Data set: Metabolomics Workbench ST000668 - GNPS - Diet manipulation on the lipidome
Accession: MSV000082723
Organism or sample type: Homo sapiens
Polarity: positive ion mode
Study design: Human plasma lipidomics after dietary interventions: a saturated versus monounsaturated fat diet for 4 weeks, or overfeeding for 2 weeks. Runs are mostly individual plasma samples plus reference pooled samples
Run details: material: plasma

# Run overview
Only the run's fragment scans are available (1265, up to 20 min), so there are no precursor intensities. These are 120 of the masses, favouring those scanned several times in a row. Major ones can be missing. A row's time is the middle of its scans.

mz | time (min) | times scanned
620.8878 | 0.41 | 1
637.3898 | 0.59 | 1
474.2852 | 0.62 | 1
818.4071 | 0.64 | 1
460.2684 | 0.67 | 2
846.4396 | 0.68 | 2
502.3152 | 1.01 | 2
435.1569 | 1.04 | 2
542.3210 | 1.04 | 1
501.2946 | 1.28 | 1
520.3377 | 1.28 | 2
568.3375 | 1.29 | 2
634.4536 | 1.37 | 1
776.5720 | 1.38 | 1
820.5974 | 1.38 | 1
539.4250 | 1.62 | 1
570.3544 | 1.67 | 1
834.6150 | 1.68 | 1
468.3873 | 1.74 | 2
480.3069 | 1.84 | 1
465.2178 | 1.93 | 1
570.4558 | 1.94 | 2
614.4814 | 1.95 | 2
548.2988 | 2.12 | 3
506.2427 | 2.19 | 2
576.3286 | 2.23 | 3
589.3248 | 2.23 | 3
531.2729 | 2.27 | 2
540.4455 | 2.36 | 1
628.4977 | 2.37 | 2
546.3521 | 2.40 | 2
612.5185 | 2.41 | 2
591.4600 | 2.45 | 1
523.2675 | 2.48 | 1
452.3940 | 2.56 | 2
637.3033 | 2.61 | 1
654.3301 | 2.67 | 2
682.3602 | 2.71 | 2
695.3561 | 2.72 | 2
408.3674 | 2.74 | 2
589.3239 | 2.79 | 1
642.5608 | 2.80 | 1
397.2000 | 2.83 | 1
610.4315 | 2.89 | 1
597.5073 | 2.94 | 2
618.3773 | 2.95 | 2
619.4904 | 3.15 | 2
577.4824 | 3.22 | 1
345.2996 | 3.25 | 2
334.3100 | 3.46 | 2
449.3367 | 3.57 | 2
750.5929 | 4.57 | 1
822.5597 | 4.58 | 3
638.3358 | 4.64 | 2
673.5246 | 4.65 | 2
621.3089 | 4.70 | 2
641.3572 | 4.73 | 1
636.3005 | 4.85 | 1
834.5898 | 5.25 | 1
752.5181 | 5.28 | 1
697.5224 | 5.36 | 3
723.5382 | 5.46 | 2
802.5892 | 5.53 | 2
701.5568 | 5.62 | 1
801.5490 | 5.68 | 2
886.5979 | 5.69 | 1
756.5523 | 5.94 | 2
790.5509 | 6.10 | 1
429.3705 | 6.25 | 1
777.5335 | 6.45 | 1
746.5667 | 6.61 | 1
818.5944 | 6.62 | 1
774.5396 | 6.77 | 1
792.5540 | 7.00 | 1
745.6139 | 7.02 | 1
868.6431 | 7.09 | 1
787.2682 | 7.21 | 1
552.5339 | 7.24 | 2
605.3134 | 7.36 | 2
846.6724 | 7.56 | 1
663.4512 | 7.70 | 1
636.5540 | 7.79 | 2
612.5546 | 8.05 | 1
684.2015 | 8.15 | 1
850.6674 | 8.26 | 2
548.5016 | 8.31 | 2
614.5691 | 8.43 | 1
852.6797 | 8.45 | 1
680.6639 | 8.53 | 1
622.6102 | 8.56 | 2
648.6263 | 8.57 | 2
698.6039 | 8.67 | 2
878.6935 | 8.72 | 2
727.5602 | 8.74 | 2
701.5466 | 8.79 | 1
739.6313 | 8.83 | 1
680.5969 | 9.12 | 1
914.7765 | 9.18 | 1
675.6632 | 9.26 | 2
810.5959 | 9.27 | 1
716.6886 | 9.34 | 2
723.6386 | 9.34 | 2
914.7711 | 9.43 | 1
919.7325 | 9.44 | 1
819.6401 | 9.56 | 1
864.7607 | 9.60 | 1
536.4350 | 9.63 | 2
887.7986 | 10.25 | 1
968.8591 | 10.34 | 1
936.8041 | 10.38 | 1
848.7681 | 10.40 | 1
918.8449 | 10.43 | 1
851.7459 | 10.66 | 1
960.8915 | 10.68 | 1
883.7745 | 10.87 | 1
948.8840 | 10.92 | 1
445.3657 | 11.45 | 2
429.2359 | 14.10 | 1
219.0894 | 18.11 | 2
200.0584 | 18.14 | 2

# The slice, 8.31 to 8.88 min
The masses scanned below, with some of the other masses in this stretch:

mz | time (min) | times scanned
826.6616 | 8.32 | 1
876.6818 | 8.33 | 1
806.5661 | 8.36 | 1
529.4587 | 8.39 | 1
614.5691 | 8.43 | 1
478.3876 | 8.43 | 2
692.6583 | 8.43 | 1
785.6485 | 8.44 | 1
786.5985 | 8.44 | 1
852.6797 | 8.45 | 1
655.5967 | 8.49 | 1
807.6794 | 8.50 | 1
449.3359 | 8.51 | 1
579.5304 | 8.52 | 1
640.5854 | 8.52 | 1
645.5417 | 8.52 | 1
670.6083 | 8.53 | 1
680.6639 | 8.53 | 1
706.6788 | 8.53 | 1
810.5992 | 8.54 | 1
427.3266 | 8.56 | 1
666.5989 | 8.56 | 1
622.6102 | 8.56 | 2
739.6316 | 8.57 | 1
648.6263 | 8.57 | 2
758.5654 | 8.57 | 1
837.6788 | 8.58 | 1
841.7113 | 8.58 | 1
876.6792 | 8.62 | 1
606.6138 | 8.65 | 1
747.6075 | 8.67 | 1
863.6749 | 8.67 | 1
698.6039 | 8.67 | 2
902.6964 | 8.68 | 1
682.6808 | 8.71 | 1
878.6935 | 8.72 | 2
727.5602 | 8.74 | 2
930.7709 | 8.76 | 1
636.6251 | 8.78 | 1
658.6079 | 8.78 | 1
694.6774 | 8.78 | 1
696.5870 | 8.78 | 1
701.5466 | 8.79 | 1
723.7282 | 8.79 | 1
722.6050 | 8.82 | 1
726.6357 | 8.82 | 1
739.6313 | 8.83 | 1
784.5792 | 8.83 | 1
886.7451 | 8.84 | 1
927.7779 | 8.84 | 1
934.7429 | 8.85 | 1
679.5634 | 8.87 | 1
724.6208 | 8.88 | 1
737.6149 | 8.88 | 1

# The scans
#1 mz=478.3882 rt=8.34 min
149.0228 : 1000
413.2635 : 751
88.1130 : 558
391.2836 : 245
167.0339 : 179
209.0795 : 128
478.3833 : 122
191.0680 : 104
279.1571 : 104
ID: Composition C29H52NO4+; not identified further. A better scan would help confirm this. (p = 0.91).
Fragment ions: 478.3833: C29H52NO4+ (precursor); 391.2836: C24H39O4+; 279.1571: C16H23O4+; 209.0795: C11H13O4+; 167.0339: C8H7O4+; 149.0228: C8H5O3+

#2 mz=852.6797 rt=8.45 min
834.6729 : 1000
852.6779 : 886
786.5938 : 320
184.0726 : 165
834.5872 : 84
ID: Tentatively the lipid PC O-42:4 (C50H94NO7P, [M+H]+). A better scan would help confirm this. (p = 0.66).
Fragment ions: 852.6779: C50H95NO7P+ (precursor); 834.6729: C50H93NO6P+; 184.0726: C5H15NO4P+

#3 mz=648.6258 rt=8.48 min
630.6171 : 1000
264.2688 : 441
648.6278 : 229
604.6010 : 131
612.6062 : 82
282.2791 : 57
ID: Fragments are those of a ceramide. Mass fits Cer 18:1;O2/24:1, C42H81NO3, as [M+H]+. Double-bond positions are not determined.
Fragment ions: 648.6278: C42H82NO3+ (precursor); 630.6171: C42H80NO2+; 612.6062: C42H78NO+; 604.6010: C40H78NO2+; 282.2791: C18H36NO+; 264.2688: C18H34N+

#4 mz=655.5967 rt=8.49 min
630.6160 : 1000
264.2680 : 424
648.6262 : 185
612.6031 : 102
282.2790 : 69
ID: Reads as inorganic or metal-containing ion. (p = 0.80)

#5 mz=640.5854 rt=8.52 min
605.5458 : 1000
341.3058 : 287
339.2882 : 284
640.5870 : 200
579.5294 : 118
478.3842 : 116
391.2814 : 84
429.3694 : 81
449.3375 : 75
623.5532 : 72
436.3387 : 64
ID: Lipid: DG 18:0_18:1 (C39H74O5, [M+NH4]+). Chain lengths come from the fragments; sn-positions and double-bond positions are open.
Fragment ions: 640.5870: C39H78NO5+ (precursor); 605.5458: C39H73O4+; 341.3058: C21H41O3+; 339.2882: C21H39O3+

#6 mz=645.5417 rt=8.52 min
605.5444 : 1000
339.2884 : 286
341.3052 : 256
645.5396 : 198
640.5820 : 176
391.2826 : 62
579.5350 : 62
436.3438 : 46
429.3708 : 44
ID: Comes out with scan 5, and together they fit one molecule, C39H74O5, as [M+NH4]+ there and [M+Na]+ here. So this ion is probably C39H74NaO5+.
Fragment ions: 645.5396: C39H74NaO5+ (precursor); 579.5350: C37H71O4+; 429.3708: C27H50NaO2+; 391.2826: C22H40NaO4+; 341.3052: C21H41O3+

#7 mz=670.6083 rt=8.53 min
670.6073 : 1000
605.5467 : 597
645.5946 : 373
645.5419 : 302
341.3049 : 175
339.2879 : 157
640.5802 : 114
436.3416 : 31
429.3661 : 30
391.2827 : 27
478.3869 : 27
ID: Appears at about the same time as scan 3, and together they fit one molecule, C42H81NO3, as [M+H]+ there and [M+Na]+ here. Tentatively the lipid Cer 42:2;O2 (C42H81NO3, [M+Na]+). A better scan would help confirm this. (p = 0.51).
Fragment ions: 670.6073: C42H81NNaO3+ (precursor); 341.3049: C21H41O3+

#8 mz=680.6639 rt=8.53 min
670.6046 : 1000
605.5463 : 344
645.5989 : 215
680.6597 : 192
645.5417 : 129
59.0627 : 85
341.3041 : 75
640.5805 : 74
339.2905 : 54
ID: Reads as inorganic or metal-containing ion. A better scan would help confirm this. (p = 0.77)

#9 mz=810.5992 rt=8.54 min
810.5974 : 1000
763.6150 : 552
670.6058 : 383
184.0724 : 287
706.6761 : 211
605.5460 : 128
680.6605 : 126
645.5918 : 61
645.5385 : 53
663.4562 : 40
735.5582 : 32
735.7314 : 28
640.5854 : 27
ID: Fragments are those of a phosphatidylcholine. Mass fits PC 38:4, C46H84NO8P, as [M+H]+.
Fragment ions: 810.5974: C46H85NO8P+ (precursor); 640.5854: C39H78NO5+; 605.5460: C39H73O4+; 184.0724: C5H15NO4P+

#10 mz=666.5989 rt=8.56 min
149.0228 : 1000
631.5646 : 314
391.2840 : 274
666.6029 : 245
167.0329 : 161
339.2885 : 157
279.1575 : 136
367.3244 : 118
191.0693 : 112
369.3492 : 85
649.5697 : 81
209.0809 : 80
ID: Tentative composition C41H80NO5+.
Fragment ions: 666.6029: C41H80NO5+ (precursor); 631.5646: C41H75O4+; 339.2885: C21H39O3+; 279.1575: C16H23O4+; 209.0809: C11H13O4+; 191.0693: C11H11O3+; 167.0329: C8H7O4+; 149.0228: C8H5O3+

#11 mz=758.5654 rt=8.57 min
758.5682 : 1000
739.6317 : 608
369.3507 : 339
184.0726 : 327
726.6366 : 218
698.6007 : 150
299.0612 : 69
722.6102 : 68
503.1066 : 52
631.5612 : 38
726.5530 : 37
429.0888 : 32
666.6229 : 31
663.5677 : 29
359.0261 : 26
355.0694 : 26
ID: [M+H]+ of PC 34:2, C42H80NO8P (rule-based lipid annotation). Only the total of carbons and double bonds is known.
Fragment ions: 758.5682: C42H81NO8P+ (precursor); 631.5612: C41H75O4+; 369.3507: C27H45+; 184.0726: C5H15NO4P+

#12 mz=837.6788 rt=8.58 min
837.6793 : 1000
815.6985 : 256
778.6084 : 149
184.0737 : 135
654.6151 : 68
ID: Tentative composition C47H95N2NaO6P+. (p = 0.82).
Fragment ions: 837.6793: C47H95N2NaO6P+ (precursor); 778.6084: C44H86NNaO6P+

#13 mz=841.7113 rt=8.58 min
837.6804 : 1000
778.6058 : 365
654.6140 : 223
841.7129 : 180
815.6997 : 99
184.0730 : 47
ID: Tentative composition C49H98N2O6P+. Much of the strong signal is not assigned to this ion.

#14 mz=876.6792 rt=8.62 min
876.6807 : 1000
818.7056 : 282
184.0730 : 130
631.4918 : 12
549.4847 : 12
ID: Tentative composition C52H95NO7P+. A better scan would help confirm this.

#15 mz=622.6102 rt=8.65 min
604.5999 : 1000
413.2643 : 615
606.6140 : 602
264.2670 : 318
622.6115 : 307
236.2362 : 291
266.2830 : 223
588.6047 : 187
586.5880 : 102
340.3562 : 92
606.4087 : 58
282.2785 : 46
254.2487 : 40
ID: [M+H]+ of Cer 40:1;O2, C40H79NO3 (rule-based lipid annotation). Sum composition; the individual chains are not resolved.
Fragment ions: 622.6115: C40H80NO3+ (precursor); 604.5999: C40H78NO2+; 586.5880: C40H76NO+; 340.3562: C22H46NO+; 282.2785: C18H36NO+; 266.2830: C18H36N+; 264.2670: C18H34N+; 254.2487: C16H32NO+; 236.2362: C16H30N+

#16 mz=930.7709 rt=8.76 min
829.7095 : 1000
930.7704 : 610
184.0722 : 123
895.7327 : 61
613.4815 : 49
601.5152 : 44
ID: Ion C57H104NO8+, likely [M+NH4]+ of C57H100O8; structure open. (p = 0.83). Likely class: Glycerolipids. A better scan would help confirm this.
Fragment ions: 930.7704: C57H104NO8+ (precursor); 895.7327: C57H99O7+; 829.7095: C56H93O4+; 613.4815: C39H65O5+; 601.5152: C39H69O4+

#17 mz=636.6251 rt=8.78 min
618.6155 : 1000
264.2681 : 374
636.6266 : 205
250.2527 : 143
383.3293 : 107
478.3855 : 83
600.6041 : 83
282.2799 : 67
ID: Fragments are those of a ceramide. Mass fits Cer 41:1;O2, C41H81NO3, as [M+H]+. Only the total of carbons and double bonds is known.
Fragment ions: 636.6266: C41H82NO3+ (precursor); 618.6155: C41H80NO2+; 600.6041: C41H78NO+; 282.2799: C18H36NO+; 264.2681: C18H34N+; 250.2527: C17H32N+

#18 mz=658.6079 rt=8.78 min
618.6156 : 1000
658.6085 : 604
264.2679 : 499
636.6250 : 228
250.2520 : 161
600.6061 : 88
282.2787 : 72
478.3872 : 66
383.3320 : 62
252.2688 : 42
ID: Comes out with scan 17, and the two masses fit one molecule, C41H81NO3, as [M+H]+ there and [M+Na]+ here. So this ion is probably C41H81NNaO3+.
Fragment ions: 658.6085: C41H81NNaO3+ (precursor); 282.2787: C18H36NO+; 264.2679: C18H34N+; 252.2688: C17H34N+; 250.2520: C17H32N+

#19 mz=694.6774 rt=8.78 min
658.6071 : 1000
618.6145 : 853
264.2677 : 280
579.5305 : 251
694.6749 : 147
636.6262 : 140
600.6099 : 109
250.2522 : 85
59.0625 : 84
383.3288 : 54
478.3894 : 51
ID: Reads as inorganic or metal-containing ion. A better scan would help confirm this. (p = 0.73)

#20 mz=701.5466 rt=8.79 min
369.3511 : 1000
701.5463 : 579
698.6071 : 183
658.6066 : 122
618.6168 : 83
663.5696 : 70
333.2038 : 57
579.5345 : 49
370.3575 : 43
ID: Ion C45H74NaO4+, likely [M+Na]+ of C45H74O4; structure open. Another ion of the same compound would help confirm this. (p = 0.90).
Fragment ions: 701.5463: C45H74NaO4+ (precursor); 369.3511: C27H45+

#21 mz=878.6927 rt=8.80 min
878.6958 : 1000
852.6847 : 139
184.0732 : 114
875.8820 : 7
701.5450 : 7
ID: Tentatively the lipid PC O-44:5 (C52H96NO7P, [M+H]+). A better scan would help confirm this. (p = 0.55).
Fragment ions: 878.6958: C52H97NO7P+ (precursor); 852.6847: C50H95NO7P+; 701.5450: C40H78O7P+; 184.0732: C5H15NO4P+

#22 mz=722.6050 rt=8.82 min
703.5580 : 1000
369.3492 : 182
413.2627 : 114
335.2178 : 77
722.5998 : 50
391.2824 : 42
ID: Tentative composition C47H80NO4+. A better scan would help confirm this. Much of the strong signal is not assigned to this ion.

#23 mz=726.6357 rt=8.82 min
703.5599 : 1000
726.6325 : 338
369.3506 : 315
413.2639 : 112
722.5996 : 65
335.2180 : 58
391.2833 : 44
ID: Tentative composition C47H84NO4+. A better scan would help confirm this. Much of the strong signal is not assigned to this ion.

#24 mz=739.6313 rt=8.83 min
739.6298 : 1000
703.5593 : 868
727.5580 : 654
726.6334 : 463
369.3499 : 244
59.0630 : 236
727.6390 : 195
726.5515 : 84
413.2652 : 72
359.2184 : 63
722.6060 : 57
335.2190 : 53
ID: Tentative composition C47H83N2O4+. Another ion of the same compound would help confirm this.

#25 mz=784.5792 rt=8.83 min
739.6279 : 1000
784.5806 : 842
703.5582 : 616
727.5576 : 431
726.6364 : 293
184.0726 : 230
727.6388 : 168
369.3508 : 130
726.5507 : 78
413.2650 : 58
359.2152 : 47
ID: Tentative composition C44H83NO8P+. A better scan would help confirm this.

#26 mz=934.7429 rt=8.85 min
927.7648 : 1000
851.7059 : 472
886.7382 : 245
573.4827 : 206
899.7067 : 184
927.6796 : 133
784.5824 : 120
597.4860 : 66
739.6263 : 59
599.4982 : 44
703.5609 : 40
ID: Composition C57H101NNaO7+; not identified further. Another ion of the same compound would help confirm this.

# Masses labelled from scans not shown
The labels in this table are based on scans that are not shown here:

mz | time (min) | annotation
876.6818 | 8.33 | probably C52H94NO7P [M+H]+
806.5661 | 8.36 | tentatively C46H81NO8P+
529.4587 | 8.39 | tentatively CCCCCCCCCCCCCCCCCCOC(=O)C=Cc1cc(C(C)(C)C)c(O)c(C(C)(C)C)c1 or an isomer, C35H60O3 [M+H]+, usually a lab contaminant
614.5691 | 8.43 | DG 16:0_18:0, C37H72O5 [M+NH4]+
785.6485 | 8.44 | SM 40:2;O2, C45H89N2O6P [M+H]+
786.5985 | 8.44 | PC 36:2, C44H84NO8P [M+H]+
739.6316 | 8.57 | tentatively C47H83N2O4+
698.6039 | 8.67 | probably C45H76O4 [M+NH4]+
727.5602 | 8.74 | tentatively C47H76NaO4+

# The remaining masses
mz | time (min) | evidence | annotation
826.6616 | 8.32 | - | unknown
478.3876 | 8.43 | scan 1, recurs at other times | probably C29H52NO4+ (perhaps background, or a peak's tail)
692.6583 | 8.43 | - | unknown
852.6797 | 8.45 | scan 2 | tentatively PC O-42:4, C50H94NO7P [M+H]+
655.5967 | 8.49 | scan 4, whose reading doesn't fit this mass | unknown
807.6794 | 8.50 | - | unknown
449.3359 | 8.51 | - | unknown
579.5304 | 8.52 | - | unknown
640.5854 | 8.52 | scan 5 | DG 18:0_18:1, C39H74O5 [M+NH4]+
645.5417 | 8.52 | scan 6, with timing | probably [M+Na]+ of the molecule that gives 640.5854 (DG 18:0_18:1)
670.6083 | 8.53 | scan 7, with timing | probably [M+Na]+ of the molecule that gives 648.6263 (Cer 18:1;O2/24:1)
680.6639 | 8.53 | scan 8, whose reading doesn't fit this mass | unknown
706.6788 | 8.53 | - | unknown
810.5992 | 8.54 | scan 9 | PC 38:4, C46H84NO8P [M+H]+
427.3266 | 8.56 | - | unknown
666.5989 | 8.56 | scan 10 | tentatively C41H80NO5+
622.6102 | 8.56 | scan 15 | Cer 40:1;O2, C40H79NO3 [M+H]+
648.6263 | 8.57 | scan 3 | Cer 18:1;O2/24:1, C42H81NO3 [M+H]+
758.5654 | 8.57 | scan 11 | PC 34:2, C42H80NO8P [M+H]+
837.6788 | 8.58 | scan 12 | tentatively C47H95N2NaO6P+
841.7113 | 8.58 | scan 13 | tentatively C49H98N2O6P+ (the spectrum may be mixed)
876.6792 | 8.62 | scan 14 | tentatively C52H95NO7P+
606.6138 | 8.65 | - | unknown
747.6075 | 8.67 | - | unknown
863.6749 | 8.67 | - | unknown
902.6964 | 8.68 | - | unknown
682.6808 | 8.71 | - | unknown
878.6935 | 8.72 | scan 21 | tentatively PC O-44:5, C52H96NO7P [M+H]+
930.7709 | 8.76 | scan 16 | probably C57H100O8 [M+NH4]+
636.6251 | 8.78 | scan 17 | Cer 41:1;O2, C41H81NO3 [M+H]+
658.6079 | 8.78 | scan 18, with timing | probably [M+Na]+ of the molecule that gives 636.6251 (Cer 41:1;O2)
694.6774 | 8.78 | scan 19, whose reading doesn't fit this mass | unknown
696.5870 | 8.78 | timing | probably [M+NH4]+ of the molecule that gives 701.5466 (C45H74O4)
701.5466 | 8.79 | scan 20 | probably C45H74O4 [M+Na]+
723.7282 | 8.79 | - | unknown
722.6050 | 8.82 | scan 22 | tentatively C47H80NO4+ (the spectrum may be mixed)
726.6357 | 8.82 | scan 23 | tentatively C47H84NO4+ (the spectrum may be mixed)
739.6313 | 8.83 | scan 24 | tentatively C47H83N2O4+
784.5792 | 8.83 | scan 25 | tentatively C44H83NO8P+
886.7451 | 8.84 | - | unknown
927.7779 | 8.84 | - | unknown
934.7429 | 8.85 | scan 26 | probably C57H101NNaO7+
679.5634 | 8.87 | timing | probably [M+H]+ of the molecule that gives 701.5466 (C45H74O4)
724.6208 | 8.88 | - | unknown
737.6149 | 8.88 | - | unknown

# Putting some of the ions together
- At 8.52 min, 2 masses probably come from one molecule, DG 18:0_18:1 (C39H74O5): 640.5854 [M+NH4]+ and 645.5417 [M+Na]+.
- At 8.57 min, 2 masses probably come from one molecule, Cer 18:1;O2/24:1 (C42H81NO3): 648.6263 [M+H]+ and 670.6083 [M+Na]+.
- At 8.78 min, 2 masses probably come from one molecule, Cer 41:1;O2 (C41H81NO3): 636.6251 [M+H]+ and 658.6079 [M+Na]+.
- At 8.79 min, 3 masses probably come from one molecule, C45H74O4: 701.5466 [M+Na]+, 679.5634 [M+H]+ and 696.5870 [M+NH4]+.